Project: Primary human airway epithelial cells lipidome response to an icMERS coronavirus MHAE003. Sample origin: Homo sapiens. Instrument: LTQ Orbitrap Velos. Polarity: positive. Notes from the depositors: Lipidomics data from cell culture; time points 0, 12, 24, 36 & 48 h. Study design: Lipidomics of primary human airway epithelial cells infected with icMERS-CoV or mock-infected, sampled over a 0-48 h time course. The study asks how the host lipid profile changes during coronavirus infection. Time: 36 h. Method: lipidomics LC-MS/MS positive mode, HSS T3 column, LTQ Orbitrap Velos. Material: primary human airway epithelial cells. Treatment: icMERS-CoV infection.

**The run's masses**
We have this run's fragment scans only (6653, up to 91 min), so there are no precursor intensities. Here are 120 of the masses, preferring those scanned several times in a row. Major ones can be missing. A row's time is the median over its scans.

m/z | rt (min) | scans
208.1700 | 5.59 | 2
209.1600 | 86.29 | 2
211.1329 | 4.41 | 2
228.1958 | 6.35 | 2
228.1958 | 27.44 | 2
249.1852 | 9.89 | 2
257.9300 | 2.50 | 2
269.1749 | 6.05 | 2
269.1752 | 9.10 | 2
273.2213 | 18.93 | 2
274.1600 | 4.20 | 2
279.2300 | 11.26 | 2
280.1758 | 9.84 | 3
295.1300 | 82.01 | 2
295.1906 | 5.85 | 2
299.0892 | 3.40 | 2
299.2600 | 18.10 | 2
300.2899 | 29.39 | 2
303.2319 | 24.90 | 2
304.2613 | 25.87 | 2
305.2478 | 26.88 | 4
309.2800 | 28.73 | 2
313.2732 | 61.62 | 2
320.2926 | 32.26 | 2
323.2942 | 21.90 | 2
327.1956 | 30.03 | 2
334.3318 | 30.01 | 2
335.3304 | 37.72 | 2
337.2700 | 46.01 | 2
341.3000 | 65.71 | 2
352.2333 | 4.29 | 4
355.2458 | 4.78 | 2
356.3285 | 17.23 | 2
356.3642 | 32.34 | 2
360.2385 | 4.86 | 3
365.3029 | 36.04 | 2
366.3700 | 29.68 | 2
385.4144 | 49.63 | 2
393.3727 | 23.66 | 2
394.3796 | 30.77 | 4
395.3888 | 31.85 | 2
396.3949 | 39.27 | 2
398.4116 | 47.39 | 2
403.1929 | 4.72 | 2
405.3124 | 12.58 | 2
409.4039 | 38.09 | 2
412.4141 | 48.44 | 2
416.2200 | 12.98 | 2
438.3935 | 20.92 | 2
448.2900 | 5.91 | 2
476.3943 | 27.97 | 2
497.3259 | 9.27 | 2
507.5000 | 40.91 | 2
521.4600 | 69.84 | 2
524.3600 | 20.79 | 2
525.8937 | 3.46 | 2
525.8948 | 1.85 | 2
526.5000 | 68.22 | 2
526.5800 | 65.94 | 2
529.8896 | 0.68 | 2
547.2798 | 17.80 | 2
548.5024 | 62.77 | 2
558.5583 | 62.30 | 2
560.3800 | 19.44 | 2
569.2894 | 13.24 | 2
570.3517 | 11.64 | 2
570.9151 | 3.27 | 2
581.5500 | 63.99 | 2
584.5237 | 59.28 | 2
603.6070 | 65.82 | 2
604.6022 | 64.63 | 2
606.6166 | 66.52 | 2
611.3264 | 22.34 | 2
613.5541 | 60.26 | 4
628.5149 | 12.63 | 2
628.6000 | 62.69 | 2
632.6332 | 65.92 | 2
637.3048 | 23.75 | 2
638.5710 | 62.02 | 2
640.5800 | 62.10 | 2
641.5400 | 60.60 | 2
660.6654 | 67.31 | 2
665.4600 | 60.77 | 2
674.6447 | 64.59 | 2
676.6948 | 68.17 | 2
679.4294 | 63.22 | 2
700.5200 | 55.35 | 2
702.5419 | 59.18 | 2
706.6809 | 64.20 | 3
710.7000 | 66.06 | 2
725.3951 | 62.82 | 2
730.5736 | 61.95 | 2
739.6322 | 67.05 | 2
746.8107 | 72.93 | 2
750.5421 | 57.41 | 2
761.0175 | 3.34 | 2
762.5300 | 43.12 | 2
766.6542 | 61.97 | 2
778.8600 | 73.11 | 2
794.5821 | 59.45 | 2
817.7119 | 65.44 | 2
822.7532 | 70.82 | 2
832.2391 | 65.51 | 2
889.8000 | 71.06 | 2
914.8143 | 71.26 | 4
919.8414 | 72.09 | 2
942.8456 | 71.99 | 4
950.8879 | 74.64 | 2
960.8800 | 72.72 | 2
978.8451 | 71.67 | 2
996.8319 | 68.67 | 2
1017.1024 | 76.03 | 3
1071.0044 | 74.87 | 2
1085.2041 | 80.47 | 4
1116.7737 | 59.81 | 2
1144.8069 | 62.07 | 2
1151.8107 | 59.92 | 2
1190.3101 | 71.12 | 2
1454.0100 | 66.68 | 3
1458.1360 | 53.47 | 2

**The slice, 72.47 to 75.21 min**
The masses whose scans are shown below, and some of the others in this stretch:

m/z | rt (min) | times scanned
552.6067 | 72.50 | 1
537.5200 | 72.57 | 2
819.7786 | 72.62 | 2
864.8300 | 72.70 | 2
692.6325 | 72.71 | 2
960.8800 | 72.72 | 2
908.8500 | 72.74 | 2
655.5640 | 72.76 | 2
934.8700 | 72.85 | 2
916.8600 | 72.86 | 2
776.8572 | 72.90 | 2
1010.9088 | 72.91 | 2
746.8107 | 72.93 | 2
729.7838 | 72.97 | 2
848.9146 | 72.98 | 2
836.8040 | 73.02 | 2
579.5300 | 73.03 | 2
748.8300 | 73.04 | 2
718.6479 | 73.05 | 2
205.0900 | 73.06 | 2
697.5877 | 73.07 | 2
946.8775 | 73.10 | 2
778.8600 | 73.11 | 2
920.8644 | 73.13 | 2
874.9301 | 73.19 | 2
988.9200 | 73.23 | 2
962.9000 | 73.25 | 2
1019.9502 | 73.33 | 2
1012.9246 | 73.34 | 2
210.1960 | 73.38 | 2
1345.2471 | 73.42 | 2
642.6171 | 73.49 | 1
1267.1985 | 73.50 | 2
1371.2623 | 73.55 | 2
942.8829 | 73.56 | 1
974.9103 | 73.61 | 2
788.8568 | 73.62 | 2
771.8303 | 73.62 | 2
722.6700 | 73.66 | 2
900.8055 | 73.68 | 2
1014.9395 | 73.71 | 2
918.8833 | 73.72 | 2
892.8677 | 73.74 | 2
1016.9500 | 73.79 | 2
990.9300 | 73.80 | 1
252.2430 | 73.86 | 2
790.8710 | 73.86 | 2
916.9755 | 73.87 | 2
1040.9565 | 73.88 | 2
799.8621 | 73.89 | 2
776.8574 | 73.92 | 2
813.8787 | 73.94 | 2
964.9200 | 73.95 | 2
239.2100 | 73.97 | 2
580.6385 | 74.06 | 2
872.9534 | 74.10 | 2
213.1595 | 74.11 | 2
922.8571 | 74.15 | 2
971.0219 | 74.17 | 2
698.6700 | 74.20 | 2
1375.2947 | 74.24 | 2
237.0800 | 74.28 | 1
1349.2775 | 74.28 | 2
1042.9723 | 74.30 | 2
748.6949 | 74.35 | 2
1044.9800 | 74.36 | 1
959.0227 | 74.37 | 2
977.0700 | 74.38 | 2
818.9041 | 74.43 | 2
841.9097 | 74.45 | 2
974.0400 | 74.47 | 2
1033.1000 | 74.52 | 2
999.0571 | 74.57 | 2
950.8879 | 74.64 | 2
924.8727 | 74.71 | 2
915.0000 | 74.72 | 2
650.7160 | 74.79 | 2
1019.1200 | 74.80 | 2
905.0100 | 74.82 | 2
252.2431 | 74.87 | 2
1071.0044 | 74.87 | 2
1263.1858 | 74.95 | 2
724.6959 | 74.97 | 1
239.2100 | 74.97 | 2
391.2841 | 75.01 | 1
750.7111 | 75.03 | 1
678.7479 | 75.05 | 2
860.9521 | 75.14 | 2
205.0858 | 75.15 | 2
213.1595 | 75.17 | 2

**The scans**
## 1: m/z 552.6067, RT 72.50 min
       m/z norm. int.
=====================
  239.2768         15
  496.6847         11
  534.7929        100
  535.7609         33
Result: Best ion formula, uncertain: C37H78NO+.

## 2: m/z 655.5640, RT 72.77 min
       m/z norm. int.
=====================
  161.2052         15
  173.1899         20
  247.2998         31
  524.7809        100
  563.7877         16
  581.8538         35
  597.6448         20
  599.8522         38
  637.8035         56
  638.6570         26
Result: Best ion formula, uncertain: C43H75O4+. A better scan would help confirm this.

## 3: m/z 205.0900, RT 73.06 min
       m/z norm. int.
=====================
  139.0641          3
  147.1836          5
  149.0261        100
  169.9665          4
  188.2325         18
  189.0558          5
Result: Formula candidates: C9H17O3S+, score 0.13.

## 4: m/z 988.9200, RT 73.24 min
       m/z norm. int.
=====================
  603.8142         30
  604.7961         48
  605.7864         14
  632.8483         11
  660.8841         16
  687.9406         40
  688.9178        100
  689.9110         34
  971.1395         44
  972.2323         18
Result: Best ion formula, uncertain: C63H120NO6+. The selected precursor is its M+2 isotope peak.

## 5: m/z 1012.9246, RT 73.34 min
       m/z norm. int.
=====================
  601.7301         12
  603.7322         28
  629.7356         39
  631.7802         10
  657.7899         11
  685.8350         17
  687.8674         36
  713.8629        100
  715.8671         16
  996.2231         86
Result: Best ion formula, uncertain: C65H122NO6+.

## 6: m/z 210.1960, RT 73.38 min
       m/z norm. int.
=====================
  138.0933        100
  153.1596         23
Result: The ion is C12H24N3+. A better scan would help confirm this. Some main peaks are unassigned, so the spectrum may be mixed.

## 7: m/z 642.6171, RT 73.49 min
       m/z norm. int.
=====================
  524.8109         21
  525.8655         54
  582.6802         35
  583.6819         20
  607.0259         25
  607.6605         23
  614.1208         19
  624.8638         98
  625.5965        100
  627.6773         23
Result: Best ion formula, uncertain: C43H80NO2+.

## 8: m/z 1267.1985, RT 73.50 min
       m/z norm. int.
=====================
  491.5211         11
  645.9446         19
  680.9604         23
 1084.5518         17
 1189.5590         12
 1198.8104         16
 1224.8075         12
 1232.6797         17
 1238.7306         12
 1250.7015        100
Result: Best ion formula, uncertain: C86H156NO4+. This ion alone may not settle the call. Some main peaks are unassigned, so the spectrum may be mixed.

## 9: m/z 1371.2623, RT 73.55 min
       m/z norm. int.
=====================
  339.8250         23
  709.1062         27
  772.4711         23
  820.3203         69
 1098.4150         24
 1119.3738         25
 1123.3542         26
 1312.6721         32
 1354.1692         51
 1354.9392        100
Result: Best ion formula, uncertain: C94H164NO4+. This ion alone may not settle the call. Some main peaks are unassigned, so the spectrum may be mixed.

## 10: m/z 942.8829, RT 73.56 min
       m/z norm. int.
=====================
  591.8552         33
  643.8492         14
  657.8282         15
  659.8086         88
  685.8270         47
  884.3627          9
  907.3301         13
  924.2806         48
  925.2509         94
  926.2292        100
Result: Best ion formula, uncertain: C61H116NO5+. A better scan would help confirm this.

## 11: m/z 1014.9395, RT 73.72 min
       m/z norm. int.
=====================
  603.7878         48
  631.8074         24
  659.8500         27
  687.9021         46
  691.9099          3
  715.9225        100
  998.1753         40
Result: Best ion formula, uncertain: C65H124NO6+.

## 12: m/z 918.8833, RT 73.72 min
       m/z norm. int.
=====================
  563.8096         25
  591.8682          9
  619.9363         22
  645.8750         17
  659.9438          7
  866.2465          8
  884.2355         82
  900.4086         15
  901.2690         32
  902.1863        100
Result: Best ion formula, uncertain: C59H116NO5+. A better scan would help confirm this.

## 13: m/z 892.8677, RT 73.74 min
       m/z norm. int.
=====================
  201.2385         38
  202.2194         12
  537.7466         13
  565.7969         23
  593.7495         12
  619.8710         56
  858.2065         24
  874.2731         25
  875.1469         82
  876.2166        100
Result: Best ion formula, uncertain: C57H114NO5+.

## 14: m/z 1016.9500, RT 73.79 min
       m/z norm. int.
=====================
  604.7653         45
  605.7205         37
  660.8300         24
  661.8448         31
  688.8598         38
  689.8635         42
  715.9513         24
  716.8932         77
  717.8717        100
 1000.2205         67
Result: Best ion formula, uncertain: C65H124NO6+. The selected precursor is its M+2 isotope peak.

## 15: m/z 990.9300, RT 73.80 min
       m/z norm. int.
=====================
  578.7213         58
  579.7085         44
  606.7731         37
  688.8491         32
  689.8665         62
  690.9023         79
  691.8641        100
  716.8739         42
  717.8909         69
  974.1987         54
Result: Best ion formula, uncertain: C63H122NO6+. The selected precursor is its M+2 isotope peak.

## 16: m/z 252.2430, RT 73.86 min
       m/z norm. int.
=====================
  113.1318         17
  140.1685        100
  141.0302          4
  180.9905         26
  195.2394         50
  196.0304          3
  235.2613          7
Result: The ion is C15H30N3+. A better scan would help confirm this. Some main peaks are unassigned, so the spectrum may be mixed.

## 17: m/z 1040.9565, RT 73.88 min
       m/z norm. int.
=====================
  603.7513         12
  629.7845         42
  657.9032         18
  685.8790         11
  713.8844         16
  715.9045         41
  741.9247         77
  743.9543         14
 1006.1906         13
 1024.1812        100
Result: Best ion formula, uncertain: C67H126NO6+.

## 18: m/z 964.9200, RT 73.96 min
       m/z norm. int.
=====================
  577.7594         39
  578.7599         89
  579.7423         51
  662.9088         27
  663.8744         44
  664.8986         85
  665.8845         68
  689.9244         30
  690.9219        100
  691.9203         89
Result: Best ion formula, uncertain: C61H120NO6+. The selected precursor is its M+2 isotope peak.

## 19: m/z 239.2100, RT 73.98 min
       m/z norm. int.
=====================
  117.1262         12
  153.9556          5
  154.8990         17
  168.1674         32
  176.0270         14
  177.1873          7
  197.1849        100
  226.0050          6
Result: The ion is C14H27N2O+. A better scan would help confirm this. Some main peaks are unassigned, so the spectrum may be mixed.

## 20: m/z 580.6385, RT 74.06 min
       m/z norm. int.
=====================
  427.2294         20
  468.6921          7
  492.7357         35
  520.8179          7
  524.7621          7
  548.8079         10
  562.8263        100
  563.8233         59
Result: The ion is C39H82NO+. A better scan would help confirm this.

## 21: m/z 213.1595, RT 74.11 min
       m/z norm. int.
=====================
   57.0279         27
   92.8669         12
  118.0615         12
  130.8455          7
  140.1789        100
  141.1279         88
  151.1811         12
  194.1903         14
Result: The ion is C11H21N2O2+. A better scan would help confirm this. Some main peaks are unassigned, so the spectrum may be mixed.

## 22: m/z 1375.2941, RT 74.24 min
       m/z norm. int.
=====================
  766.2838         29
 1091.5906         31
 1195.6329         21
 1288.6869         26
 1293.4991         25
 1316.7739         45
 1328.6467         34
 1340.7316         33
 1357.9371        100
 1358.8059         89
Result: Best ion formula, uncertain: C94H168NO4+. This ion alone may not settle the call. Some main peaks are unassigned, so the spectrum may be mixed.

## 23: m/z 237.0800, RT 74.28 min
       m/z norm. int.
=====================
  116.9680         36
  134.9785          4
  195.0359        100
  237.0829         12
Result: Reads as inorganic or metal-containing ion.

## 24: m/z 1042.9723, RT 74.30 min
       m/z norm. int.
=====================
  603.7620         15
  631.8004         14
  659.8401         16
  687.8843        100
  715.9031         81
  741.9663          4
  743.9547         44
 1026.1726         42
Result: Best ion formula, uncertain: C67H128NO6+.

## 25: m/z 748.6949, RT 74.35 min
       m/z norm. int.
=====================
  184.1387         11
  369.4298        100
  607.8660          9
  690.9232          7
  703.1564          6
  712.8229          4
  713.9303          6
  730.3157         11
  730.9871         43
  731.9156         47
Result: Best ion formula, uncertain: C51H90NO2+.

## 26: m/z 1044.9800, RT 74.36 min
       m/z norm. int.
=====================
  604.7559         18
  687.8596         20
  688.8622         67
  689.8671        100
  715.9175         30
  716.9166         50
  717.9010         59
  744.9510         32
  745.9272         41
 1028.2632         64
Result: Best ion formula, uncertain: C67H128NO6+. The selected precursor is its M+2 isotope peak.

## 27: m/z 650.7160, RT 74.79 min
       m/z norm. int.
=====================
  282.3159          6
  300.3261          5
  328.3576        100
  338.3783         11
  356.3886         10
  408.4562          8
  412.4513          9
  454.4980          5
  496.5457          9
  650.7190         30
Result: Best ion formula, uncertain: C44H92NO+.
Peak assignments:
  282.3159 C19H40N+
  300.3261 C19H42NO+
  328.3576 C21H46NO+
  338.3783 C23H48N+
  356.3886 C23H50NO+
  408.4562 C28H58N+
  412.4513 C27H58NO+
  454.4980 C30H64NO+
  496.5457 C33H70NO+
  650.7190 precursor

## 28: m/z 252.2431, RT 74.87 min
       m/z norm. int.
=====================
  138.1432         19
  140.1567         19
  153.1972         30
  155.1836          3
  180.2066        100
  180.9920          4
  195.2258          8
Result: The ion is C15H30N3+. A better scan would help confirm this. Some main peaks are unassigned, so the spectrum may be mixed.

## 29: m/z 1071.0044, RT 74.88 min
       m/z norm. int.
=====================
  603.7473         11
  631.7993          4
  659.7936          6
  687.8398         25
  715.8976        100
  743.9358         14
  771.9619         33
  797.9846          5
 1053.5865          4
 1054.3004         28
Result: Best ion formula, uncertain: C69H132NO6+.

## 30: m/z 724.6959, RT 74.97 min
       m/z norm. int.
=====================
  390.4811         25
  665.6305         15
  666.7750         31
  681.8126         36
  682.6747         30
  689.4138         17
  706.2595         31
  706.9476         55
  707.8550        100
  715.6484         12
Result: Best ion formula, uncertain: C49H90NO2+. A better scan would help confirm this. Some main peaks are unassigned, so the spectrum may be mixed.

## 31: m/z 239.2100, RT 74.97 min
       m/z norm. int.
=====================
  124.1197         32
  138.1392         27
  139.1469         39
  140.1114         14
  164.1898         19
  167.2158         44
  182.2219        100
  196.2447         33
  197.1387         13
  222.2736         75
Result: The ion is C14H27N2O+. A better scan would help confirm this. Some main peaks are unassigned, so the spectrum may be mixed.

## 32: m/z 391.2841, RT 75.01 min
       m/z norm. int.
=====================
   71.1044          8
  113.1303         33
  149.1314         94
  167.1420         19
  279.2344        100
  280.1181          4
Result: Best ion formula, uncertain: C24H39O4+.

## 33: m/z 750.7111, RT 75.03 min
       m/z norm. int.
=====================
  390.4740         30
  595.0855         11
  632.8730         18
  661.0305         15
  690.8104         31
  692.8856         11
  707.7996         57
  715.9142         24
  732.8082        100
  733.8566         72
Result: Best ion formula, uncertain: C51H92NO2+.

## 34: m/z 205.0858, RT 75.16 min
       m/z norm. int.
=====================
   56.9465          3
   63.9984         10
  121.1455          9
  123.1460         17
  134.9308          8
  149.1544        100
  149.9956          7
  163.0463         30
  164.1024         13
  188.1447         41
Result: Best ion formula, uncertain: C12H13O3+. A better scan would help confirm this. Some main peaks are unassigned, so the spectrum may be mixed.

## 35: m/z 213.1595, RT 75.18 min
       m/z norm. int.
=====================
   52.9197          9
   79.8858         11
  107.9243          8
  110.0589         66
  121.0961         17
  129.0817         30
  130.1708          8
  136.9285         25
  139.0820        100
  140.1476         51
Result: Best ion formula, uncertain: C11H21N2O2+. Some main peaks are unassigned, so the spectrum may be mixed.

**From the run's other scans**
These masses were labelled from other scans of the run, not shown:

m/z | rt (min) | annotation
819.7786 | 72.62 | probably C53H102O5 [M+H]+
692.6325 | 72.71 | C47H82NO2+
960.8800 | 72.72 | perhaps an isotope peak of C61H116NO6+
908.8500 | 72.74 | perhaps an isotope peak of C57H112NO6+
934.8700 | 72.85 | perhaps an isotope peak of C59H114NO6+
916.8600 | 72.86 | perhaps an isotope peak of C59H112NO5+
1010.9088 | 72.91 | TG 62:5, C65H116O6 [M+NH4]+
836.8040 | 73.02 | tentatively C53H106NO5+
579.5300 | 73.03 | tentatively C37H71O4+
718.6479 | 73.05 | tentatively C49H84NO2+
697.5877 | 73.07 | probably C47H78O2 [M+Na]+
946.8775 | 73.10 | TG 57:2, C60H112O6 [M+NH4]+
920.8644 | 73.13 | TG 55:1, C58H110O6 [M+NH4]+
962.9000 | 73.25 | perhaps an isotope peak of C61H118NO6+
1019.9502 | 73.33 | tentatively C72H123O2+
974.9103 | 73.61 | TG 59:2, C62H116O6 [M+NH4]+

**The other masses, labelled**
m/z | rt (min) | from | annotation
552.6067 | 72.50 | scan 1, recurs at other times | tentatively C37H78NO+ (perhaps background, or a peak's tail)
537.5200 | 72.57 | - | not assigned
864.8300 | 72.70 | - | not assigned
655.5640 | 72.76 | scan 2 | tentatively C43H75O4+
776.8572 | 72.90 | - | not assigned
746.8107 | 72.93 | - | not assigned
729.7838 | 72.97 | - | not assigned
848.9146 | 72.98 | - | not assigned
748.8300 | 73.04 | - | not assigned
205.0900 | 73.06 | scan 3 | not assigned
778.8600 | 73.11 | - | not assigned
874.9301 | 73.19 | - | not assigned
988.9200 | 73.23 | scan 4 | perhaps an isotope peak of C63H120NO6+
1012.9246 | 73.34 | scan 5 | tentatively C65H122NO6+
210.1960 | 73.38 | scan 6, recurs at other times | probably C12H24N3+ (the spectrum may be mixed) (perhaps background, or a peak's tail)
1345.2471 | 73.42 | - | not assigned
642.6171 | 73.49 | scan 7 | tentatively C43H80NO2+
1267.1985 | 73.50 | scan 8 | tentatively C86H156NO4+ (the spectrum may be mixed)
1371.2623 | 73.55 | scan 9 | tentatively C94H164NO4+ (the spectrum may be mixed)
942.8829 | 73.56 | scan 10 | tentatively C61H116NO5+
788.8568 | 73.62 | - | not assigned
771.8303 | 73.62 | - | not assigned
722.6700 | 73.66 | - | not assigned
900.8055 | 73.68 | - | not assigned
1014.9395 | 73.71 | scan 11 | tentatively C65H124NO6+
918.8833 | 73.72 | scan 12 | tentatively C59H116NO5+
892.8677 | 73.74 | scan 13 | tentatively C57H114NO5+
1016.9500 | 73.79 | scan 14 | perhaps an isotope peak of C65H124NO6+
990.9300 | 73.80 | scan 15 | perhaps an isotope peak of C63H122NO6+
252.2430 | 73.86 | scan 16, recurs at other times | probably C15H30N3+ (the spectrum may be mixed) (perhaps background, or a peak's tail)
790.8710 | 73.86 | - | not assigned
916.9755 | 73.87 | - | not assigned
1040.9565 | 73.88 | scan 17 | tentatively C67H126NO6+
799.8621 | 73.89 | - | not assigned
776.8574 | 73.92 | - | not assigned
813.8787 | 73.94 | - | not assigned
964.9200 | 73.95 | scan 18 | perhaps an isotope peak of C61H120NO6+
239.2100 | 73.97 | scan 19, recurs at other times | probably C14H27N2O+ (the spectrum may be mixed) (perhaps background, or a peak's tail)
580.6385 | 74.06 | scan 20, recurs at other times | probably C39H82NO+ (perhaps background, or a peak's tail)
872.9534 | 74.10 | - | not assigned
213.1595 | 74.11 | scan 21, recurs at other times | probably C11H21N2O2+ (the spectrum may be mixed) (perhaps background, or a peak's tail)
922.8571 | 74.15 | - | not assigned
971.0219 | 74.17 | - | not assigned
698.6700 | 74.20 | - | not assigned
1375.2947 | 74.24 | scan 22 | tentatively C94H168NO4+ (the spectrum may be mixed)
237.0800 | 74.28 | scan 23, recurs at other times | probably an inorganic or metal-containing ion (perhaps background, or a peak's tail)
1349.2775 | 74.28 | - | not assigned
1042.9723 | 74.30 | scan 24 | tentatively C67H128NO6+
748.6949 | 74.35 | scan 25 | tentatively C51H90NO2+
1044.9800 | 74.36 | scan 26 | perhaps an isotope peak of C67H128NO6+
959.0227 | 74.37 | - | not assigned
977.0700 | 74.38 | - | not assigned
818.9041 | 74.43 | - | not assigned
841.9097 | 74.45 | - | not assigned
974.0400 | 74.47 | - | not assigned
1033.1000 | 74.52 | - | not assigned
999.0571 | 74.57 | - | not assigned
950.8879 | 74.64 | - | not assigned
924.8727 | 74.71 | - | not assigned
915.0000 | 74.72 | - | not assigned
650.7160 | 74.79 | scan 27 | tentatively C44H92NO+
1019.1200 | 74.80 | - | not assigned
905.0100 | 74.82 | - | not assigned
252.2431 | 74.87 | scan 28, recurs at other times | probably C15H30N3+ (the spectrum may be mixed) (perhaps background, or a peak's tail)
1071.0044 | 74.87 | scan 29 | tentatively C69H132NO6+
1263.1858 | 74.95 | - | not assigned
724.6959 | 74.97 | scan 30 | tentatively C49H90NO2+ (the spectrum may be mixed)
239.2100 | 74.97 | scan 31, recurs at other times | probably C14H27N2O+ (the spectrum may be mixed) (perhaps background, or a peak's tail)
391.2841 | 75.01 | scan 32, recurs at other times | tentatively C24H39O4+ (perhaps background, or a peak's tail)
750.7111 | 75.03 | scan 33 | tentatively C51H92NO2+
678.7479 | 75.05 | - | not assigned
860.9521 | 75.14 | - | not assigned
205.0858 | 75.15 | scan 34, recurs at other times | tentatively C12H13O3+ (the spectrum may be mixed) (perhaps background, or a peak's tail)
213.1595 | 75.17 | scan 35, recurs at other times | tentatively C11H21N2O2+ (the spectrum may be mixed) (perhaps background, or a peak's tail)